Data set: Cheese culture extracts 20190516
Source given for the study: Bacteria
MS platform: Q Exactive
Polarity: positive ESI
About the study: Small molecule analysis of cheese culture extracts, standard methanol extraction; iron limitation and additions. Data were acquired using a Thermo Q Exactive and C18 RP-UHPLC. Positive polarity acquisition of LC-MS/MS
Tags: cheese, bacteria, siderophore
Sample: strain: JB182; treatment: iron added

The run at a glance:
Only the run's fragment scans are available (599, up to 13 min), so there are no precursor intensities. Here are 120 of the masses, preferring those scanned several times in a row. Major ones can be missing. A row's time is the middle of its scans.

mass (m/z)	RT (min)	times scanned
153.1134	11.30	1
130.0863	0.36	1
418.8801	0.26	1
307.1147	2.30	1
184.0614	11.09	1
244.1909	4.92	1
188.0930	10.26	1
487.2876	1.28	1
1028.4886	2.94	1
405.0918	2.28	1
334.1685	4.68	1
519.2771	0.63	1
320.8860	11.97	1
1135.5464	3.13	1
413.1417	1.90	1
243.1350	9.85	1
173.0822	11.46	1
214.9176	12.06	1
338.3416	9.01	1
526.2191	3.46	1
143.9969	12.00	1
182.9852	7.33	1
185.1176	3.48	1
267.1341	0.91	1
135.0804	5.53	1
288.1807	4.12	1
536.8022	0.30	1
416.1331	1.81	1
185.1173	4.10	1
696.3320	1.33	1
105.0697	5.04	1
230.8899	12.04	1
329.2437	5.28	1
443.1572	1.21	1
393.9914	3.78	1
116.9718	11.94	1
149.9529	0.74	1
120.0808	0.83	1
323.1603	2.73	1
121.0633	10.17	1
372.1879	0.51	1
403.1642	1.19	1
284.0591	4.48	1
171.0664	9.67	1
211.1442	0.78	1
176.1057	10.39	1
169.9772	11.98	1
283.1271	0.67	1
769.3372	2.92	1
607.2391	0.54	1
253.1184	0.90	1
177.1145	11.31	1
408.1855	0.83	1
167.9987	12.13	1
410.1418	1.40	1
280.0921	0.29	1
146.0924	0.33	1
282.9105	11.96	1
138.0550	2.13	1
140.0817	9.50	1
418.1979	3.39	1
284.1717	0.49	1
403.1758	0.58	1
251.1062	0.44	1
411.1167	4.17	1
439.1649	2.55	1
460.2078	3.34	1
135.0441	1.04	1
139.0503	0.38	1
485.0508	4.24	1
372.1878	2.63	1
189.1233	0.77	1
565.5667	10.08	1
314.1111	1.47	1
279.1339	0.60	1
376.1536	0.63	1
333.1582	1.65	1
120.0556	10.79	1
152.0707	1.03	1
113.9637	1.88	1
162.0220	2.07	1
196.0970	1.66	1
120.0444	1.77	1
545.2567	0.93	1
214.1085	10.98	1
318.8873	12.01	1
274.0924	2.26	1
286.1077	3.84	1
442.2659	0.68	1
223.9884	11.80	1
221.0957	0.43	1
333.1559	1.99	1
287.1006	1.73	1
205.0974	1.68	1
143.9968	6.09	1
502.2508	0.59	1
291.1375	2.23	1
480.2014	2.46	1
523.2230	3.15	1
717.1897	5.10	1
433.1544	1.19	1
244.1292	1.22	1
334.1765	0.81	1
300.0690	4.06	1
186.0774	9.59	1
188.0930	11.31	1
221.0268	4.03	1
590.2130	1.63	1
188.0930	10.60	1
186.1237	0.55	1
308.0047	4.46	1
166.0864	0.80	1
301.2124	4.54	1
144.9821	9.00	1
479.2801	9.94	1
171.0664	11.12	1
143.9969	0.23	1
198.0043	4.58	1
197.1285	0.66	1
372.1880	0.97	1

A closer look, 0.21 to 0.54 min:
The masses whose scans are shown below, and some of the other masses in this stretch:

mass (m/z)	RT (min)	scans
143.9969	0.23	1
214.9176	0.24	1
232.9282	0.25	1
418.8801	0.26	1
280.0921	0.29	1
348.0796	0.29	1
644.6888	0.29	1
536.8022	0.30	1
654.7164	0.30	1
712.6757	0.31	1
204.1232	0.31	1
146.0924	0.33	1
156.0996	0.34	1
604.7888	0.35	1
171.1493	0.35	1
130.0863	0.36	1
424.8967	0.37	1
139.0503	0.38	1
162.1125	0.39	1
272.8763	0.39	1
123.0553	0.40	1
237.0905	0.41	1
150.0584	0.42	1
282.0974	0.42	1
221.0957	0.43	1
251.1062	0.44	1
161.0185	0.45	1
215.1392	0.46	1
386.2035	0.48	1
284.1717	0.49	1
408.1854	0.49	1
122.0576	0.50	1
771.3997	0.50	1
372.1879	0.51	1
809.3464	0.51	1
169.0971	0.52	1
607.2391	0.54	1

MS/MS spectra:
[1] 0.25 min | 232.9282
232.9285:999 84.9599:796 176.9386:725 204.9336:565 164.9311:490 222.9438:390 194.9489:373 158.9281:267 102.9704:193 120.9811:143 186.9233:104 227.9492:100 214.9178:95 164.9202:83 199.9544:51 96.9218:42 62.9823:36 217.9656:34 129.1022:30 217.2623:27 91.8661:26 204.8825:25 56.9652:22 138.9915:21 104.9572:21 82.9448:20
Likely inorganic or metal-containing ion. Confidence 0.80.

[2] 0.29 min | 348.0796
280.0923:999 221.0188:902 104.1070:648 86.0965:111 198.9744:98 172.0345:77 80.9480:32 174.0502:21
Low-mass fragments fit 104.1070 C5H14NO+, 86.0965 C5H12N+. Possible markers: 104.1070 (choline). Tentative formulas, best first: C15H20NNaO3PS+ 0.09. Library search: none.

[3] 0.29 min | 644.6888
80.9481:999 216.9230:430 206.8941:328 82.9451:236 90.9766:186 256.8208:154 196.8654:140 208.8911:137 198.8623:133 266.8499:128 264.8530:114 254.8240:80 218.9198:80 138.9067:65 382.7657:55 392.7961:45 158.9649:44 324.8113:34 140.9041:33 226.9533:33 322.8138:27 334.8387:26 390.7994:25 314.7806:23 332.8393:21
Likely inorganic or metal-containing ion. Confidence 0.80.

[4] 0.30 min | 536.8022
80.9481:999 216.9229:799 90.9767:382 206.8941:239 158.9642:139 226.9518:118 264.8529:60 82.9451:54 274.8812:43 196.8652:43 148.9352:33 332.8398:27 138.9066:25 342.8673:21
Likely inorganic or metal-containing ion. Confidence 0.80.

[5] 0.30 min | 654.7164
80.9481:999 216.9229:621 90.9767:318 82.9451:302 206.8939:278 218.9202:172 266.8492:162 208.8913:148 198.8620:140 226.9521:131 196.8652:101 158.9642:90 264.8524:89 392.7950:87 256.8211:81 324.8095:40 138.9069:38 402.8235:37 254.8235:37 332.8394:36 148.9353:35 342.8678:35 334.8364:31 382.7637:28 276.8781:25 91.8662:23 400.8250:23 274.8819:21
Likely inorganic or metal-containing ion. Confidence 0.80.

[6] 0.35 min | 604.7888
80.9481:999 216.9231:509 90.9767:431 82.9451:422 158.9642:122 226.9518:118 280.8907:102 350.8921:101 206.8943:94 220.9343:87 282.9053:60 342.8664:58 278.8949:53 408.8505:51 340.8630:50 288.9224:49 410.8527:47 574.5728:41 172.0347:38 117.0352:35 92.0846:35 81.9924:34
Likely inorganic or metal-containing ion. Confidence 0.80.

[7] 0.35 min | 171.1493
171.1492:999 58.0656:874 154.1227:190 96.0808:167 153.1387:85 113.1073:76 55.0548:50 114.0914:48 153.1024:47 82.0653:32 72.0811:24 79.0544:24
Likely formula C9H18N2O ([M+H]+, ion C9H19N2O+). Confidence 0.98.
Structure candidates for C9H18N2O [M+H]+, most likely first:
  0.38 CC1(C)CC(=NO)CC(C)(C)N1
  0.62 something else
Peak formulas, by exact mass:
  55.0548: C4H7+ (loss of C5H12N2O)
  58.0656: C3H8N+ (loss of C6H11NO)
  96.0808: C6H10N+ (loss of C3H9NO)
  113.1073: C6H13N2+ (loss of C3H6O)
  114.0914: C6H12NO+ (loss of C3H7N)
  153.1387: C9H17N2+ (loss of H2O)
  154.1227: C9H16NO+ (loss of NH3)
  171.1492: C9H19N2O+ (precursor)

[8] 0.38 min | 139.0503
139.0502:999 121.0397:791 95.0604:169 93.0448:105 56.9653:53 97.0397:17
C6H6N2O2, seen as [M+H]+. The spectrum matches Urocanic acid, O=C(O)C=Cc1c[nH]cn1 (MSI level 2). Compound class: Azoles.
Peak formulas, by exact mass:
  93.0448: C5H5N2+ (loss of CH2O2)
  95.0604: C5H7N2+ (loss of CO2)
  97.0397: C4H5N2O+ (loss of C2H2O)
  121.0397: C6H5N2O+ (loss of H2O)
  139.0502: C6H7N2O2+ (precursor)

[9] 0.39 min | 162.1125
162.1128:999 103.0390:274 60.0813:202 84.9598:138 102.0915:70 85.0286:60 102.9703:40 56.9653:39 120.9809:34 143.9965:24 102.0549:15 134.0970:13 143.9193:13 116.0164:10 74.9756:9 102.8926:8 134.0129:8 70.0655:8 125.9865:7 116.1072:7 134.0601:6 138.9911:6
Ion formula probably C7H16NO3+. The call may need more than this one scan. Confidence 0.82.
Peak formulas, by exact mass:
  60.0813: C3H10N+ (loss of C4H6O3)
  85.0286: C4H5O2+
  102.0549: C4H8NO2+ (loss of C3H8O)
  102.0915: C5H12NO+ (loss of C2H4O2)
  103.0390: C4H7O3+ (loss of C3H9N)
  162.1128: C7H16NO3+ (precursor)

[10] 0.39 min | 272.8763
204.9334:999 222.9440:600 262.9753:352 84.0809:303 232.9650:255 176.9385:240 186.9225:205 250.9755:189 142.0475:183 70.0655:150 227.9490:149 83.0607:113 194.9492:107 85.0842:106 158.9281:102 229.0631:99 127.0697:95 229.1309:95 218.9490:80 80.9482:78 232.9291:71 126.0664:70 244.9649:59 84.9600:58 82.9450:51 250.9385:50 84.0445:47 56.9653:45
Low-mass fragments fit 70.0655 C4H8N+. No formula scored well. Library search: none.

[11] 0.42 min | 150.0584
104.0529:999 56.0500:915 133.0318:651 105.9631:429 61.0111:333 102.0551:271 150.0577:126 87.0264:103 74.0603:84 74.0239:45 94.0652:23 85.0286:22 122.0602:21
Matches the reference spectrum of Methionine. Formula C5H11NO2S, ion [M+H]+, structure CSCCC(N)C(=O)O. Compound class: Carboxylic acids and derivatives.
Peak formulas, by exact mass:
  56.0500: C3H6N+ (loss of C2H6O2S)
  61.0111: C2H5S+ (loss of C3H7NO2)
  74.0239: C2H4NO2+ (loss of C3H8S)
  74.0603: C3H8NO+ (loss of C2H4OS)
  85.0286: C4H5O2+
  87.0264: C4H7S+ (loss of CH5NO2)
  102.0551: C4H8NO2+ (loss of CH4S)
  104.0529: C4H10NS+ (loss of CH2O2)
  133.0318: C5H9O2S+ (loss of NH3)
  150.0577: C5H12NO2S+ (precursor)

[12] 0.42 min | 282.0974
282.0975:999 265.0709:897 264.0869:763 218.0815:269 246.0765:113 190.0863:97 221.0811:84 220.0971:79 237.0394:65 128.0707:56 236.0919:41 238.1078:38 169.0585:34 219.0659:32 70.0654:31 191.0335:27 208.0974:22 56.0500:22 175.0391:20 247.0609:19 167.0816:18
The ion is C13H16NO6+. Confidence 0.98.
Peak formulas, by exact mass:
  128.0707: C6H10NO2+ (loss of C7H6O4)
  190.0863: C11H12NO2+ (loss of C2H4O4)
  218.0815: C12H12NO3+ (loss of CH2O2 + H2O)
  220.0971: C12H14NO3+ (loss of CH2O3)
  221.0811: C12H13O4+ (loss of CH3NO2)
  236.0919: C12H14NO4+ (loss of CH2O2)
  237.0394: C11H9O6+ (loss of C2H7N)
  238.1078: C12H16NO4+ (loss of CO2)
  246.0765: C13H12NO4+ (loss of 2 H2O)
  264.0869: C13H14NO5+ (loss of H2O)
  265.0709: C13H13O6+ (loss of NH3)
  282.0975: C13H16NO6+ (precursor)

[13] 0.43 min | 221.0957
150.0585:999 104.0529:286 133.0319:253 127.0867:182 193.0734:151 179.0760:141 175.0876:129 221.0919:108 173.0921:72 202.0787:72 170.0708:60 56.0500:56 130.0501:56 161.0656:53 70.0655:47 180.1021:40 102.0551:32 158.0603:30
Tentatively Alanyl-methionine, CSCCC(NC(=O)C(C)N)C(=O)O or a related isomer (C8H16N2O3S, [M+H]+). Confidence 0.65. Likely class: Carboxylic acids and derivatives.
Peak formulas, by exact mass:
  56.0500: C3H6N+ (loss of C5H11NO3S)
  70.0655: C4H8N+ (loss of C4H9NO3S)
  104.0529: C4H10NS+ (loss of C4H7NO3)
  127.0867: C6H11N2O+ (loss of C2H6O2S)
  130.0501: C5H8NO3+ (loss of C3H9NS)
  133.0319: C5H9O2S+ (loss of C3H8N2O)
  150.0585: C5H12NO2S+ (loss of C3H5NO)
  173.0921: C7H13N2O3+ (loss of CH4S)

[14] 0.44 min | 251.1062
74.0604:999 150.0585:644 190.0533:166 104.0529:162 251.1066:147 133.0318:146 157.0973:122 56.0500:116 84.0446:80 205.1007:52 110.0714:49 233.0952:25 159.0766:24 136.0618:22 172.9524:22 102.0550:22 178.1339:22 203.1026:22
Putatively Thr-Met (C9H18N2O4S, [M+H]+): C(CCSC)(NC(=O)C(N)C(C)O)C(=O)O. Class: Carboxylic acids and derivatives.
Peak formulas, by exact mass:
  56.0500: C3H6N+ (loss of C6H13NO4S)
  74.0604: C3H8NO+ (loss of C6H11NO3S)
  84.0446: C4H6NO+ (loss of C5H13NO3S)
  102.0550: C4H8NO2+ (piece *C(=O)C(N)C(C)O)
  104.0529: C4H10NS+ (loss of C5H9NO4)
  133.0318: C5H9O2S+ (piece *C(CCSC)C(=O)O)
  150.0585: C5H12NO2S+ (piece *NC(CCSC)C(=O)O)
  157.0973: C7H13N2O2+ (loss of C2H6O2S)
  159.0766: C6H11N2O3+ (loss of C3H8OS)
  190.0533: C7H12NO3S+ (loss of C2H7NO)
  203.1026: C8H15N2O4+ (loss of CH4S)
  205.1007: C8H17N2O2S+ (loss of CH2O2)
  233.0952: C9H17N2O3S+ (loss of H2O)
  251.1066: C9H19N2O4S+ (precursor)

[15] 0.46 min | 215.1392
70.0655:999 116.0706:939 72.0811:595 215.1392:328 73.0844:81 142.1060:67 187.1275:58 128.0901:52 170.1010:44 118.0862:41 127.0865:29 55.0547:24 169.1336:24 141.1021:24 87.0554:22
Level 3: C10H18N2O3 | [M+H]+ | Valylproline or isomer | CC(C)C(N)C(=O)N1CCCC1C(=O)O. Compound class: Organic acids and derivatives / Carboxylic acids and derivatives.
Peak formulas, by exact mass:
  55.0547: C4H7+ (loss of C6H12N2O3)
  70.0655: C4H8N+ (loss of C6H11NO3)
  72.0811: C4H10N+ (loss of C6H9NO3)
  116.0706: C5H10NO2+ (loss of C5H9NO)
  118.0862: C5H12NO2+ (loss of C5H7NO)
  127.0865: C6H11N2O+ (loss of C4H8O2)
  215.1392: C10H19N2O3+ (precursor)

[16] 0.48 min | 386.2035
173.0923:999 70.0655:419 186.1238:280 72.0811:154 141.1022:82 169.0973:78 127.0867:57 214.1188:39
Likely formula C16H27N5O6 ([M+H]+, ion C16H28N5O6+). Confidence 1.00.
Structure candidates for C16H27N5O6 [M+H]+, most likely first:
  0.22 CC(C)C(NC(=O)C(N)CC(N)=O)C(=O)N1CCCC1C(=O)NCC(=O)O (in silico)
  0.78 something else
Peak formulas, by exact mass:
  70.0655: C4H8N+
  72.0811: C4H10N+
  127.0867: C6H11N2O+
  141.1022: C7H13N2O+
  169.0973: C8H13N2O2+
  173.0923: C7H13N2O3+
  186.1238: C8H16N3O2+

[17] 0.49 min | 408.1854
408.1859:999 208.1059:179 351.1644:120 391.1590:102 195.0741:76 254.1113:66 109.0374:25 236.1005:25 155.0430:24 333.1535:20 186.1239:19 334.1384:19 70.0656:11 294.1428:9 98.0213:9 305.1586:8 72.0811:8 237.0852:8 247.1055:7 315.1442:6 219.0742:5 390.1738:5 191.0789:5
Comes out with scan 16, and together they fit one molecule, C16H27N5O6, as [M+H]+ there and [M+Na]+ here. That would make the ion C16H27N5NaO6+.
Structure candidates for C16H27N5O6 [M+Na]+, most likely first:
  0.21 CC(C)C(NC(=O)C(N)CC(N)=O)C(=O)N1CCCC1C(=O)NCC(=O)O (in silico)
  0.79 something else
Peak formulas, by exact mass:
  70.0656: C4H8N+
  72.0811: C4H10N+
  98.0213: C2H5NNaO2+
  109.0374: C3H6N2NaO+
  155.0430: C4H8N2NaO3+
  186.1239: C8H16N3O2+
  195.0741: C7H12N2NaO3+
  208.1059: C8H15N3NaO2+
  236.1005: C9H15N3NaO3+ (loss of C7H12N2O3)
  237.0852: C9H14N2NaO4+ (loss of C7H13N3O2)
  254.1113: C9H17N3NaO4+ (loss of C7H10N2O2)
  294.1428: C12H21N3NaO4+ (loss of C4H6N2O2)
  305.1586: C13H22N4NaO3+ (loss of C3H5NO3)
  333.1535: C14H22N4NaO4+ (loss of C2H5NO2)
  334.1384: C14H21N3NaO5+ (loss of C2H6N2O)
  351.1644: C14H24N4NaO5+ (loss of C2H3NO)
  391.1590: C16H24N4NaO6+ (loss of NH3)
  408.1859: C16H27N5NaO6+ (precursor)

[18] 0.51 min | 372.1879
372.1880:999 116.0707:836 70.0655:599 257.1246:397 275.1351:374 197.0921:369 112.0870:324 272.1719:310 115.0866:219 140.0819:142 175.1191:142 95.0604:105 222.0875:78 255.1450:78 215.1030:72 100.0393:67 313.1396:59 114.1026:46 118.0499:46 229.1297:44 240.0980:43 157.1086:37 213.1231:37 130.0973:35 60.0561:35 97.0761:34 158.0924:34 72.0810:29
Likely formula C15H25N5O6 ([M+H]+, ion C15H26N5O6+). Confidence 1.00. Likely class: Carboxylic acids and derivatives.
Peak formulas, by exact mass:
  70.0655: C4H8N+
  95.0604: C5H7N2+
  97.0761: C5H9N2+
  100.0393: C4H6NO2+
  112.0870: C5H10N3+
  114.1026: C5H12N3+
  115.0866: C5H11N2O+
  116.0707: C5H10NO2+
  118.0499: C4H8NO3+
  130.0973: C5H12N3O+
  140.0819: C6H10N3O+
  157.1086: C6H13N4O+
  158.0924: C6H12N3O2+
  175.1191: C6H15N4O2+ (loss of C9H11NO4)
  197.0921: C9H13N2O3+ (loss of C6H13N3O3)
  213.1231: C10H17N2O3+ (loss of C5H9N3O3)
  215.1030: C9H15N2O4+ (loss of C6H11N3O2)
  222.0875: C10H12N3O3+ (loss of C5H14N2O3)
  229.1297: C9H17N4O3+ (loss of C6H9NO3)
  240.0980: C10H14N3O4+ (loss of C5H12N2O2)
  255.1450: C11H19N4O3+ (loss of C4H7NO3)
  257.1246: C10H17N4O4+ (loss of C5H9NO2)
  272.1719: C11H22N5O3+ (loss of C4H4O3)
  275.1351: C10H19N4O5+ (loss of C5H7NO)
  313.1396: C14H21N2O6+ (loss of CH5N3)
  372.1880: C15H26N5O6+ (precursor)

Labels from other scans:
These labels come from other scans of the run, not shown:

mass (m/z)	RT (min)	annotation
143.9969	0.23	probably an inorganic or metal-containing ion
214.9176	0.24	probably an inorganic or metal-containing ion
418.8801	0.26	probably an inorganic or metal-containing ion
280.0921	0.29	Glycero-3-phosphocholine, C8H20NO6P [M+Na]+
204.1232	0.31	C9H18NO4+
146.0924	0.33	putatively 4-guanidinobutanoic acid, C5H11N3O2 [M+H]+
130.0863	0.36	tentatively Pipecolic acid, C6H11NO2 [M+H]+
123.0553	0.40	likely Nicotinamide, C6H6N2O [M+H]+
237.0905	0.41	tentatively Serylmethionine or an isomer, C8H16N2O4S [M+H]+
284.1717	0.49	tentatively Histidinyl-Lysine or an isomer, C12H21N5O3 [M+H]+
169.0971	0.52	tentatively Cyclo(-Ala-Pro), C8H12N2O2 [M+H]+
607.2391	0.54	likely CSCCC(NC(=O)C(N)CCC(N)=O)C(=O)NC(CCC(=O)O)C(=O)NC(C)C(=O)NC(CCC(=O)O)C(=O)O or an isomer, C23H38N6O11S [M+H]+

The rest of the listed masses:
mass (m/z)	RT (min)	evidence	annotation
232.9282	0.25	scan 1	probably an inorganic or metal-containing ion
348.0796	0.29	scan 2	unlabelled
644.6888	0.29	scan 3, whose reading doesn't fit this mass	unlabelled
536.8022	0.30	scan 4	probably an inorganic or metal-containing ion
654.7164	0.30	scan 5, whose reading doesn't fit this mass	unlabelled
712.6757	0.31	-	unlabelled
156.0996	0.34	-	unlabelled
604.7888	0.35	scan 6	probably an inorganic or metal-containing ion
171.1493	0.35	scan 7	probably C9H18N2O [M+H]+
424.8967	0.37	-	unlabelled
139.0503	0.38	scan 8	putatively Urocanic acid, C6H6N2O2 [M+H]+
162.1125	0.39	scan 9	tentatively C7H16NO3+
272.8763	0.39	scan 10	unlabelled
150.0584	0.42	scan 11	putatively Methionine, C5H11NO2S [M+H]+
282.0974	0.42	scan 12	C13H16NO6+
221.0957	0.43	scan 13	tentatively Alanyl-methionine or an isomer, C8H16N2O3S [M+H]+
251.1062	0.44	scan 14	putatively Thr-Met, C9H18N2O4S [M+H]+
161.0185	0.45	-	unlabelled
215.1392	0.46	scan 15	tentatively Valylproline or an isomer, C10H18N2O3 [M+H]+
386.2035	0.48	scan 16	probably C16H27N5O6 [M+H]+
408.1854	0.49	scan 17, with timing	probably [M+Na]+ of the molecule that gives 386.2035 (C16H27N5O6)
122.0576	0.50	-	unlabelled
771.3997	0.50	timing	probably [2M+H]+ of the molecule that gives 386.2035 (C16H27N5O6)
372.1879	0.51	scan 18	probably C15H25N5O6 [M+H]+
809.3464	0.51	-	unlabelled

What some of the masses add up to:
- At 0.48 min, 3 masses probably come from one molecule, C16H27N5O6: 386.2035 [M+H]+, 408.1854 [M+Na]+ and 771.3997 [2M+H]+.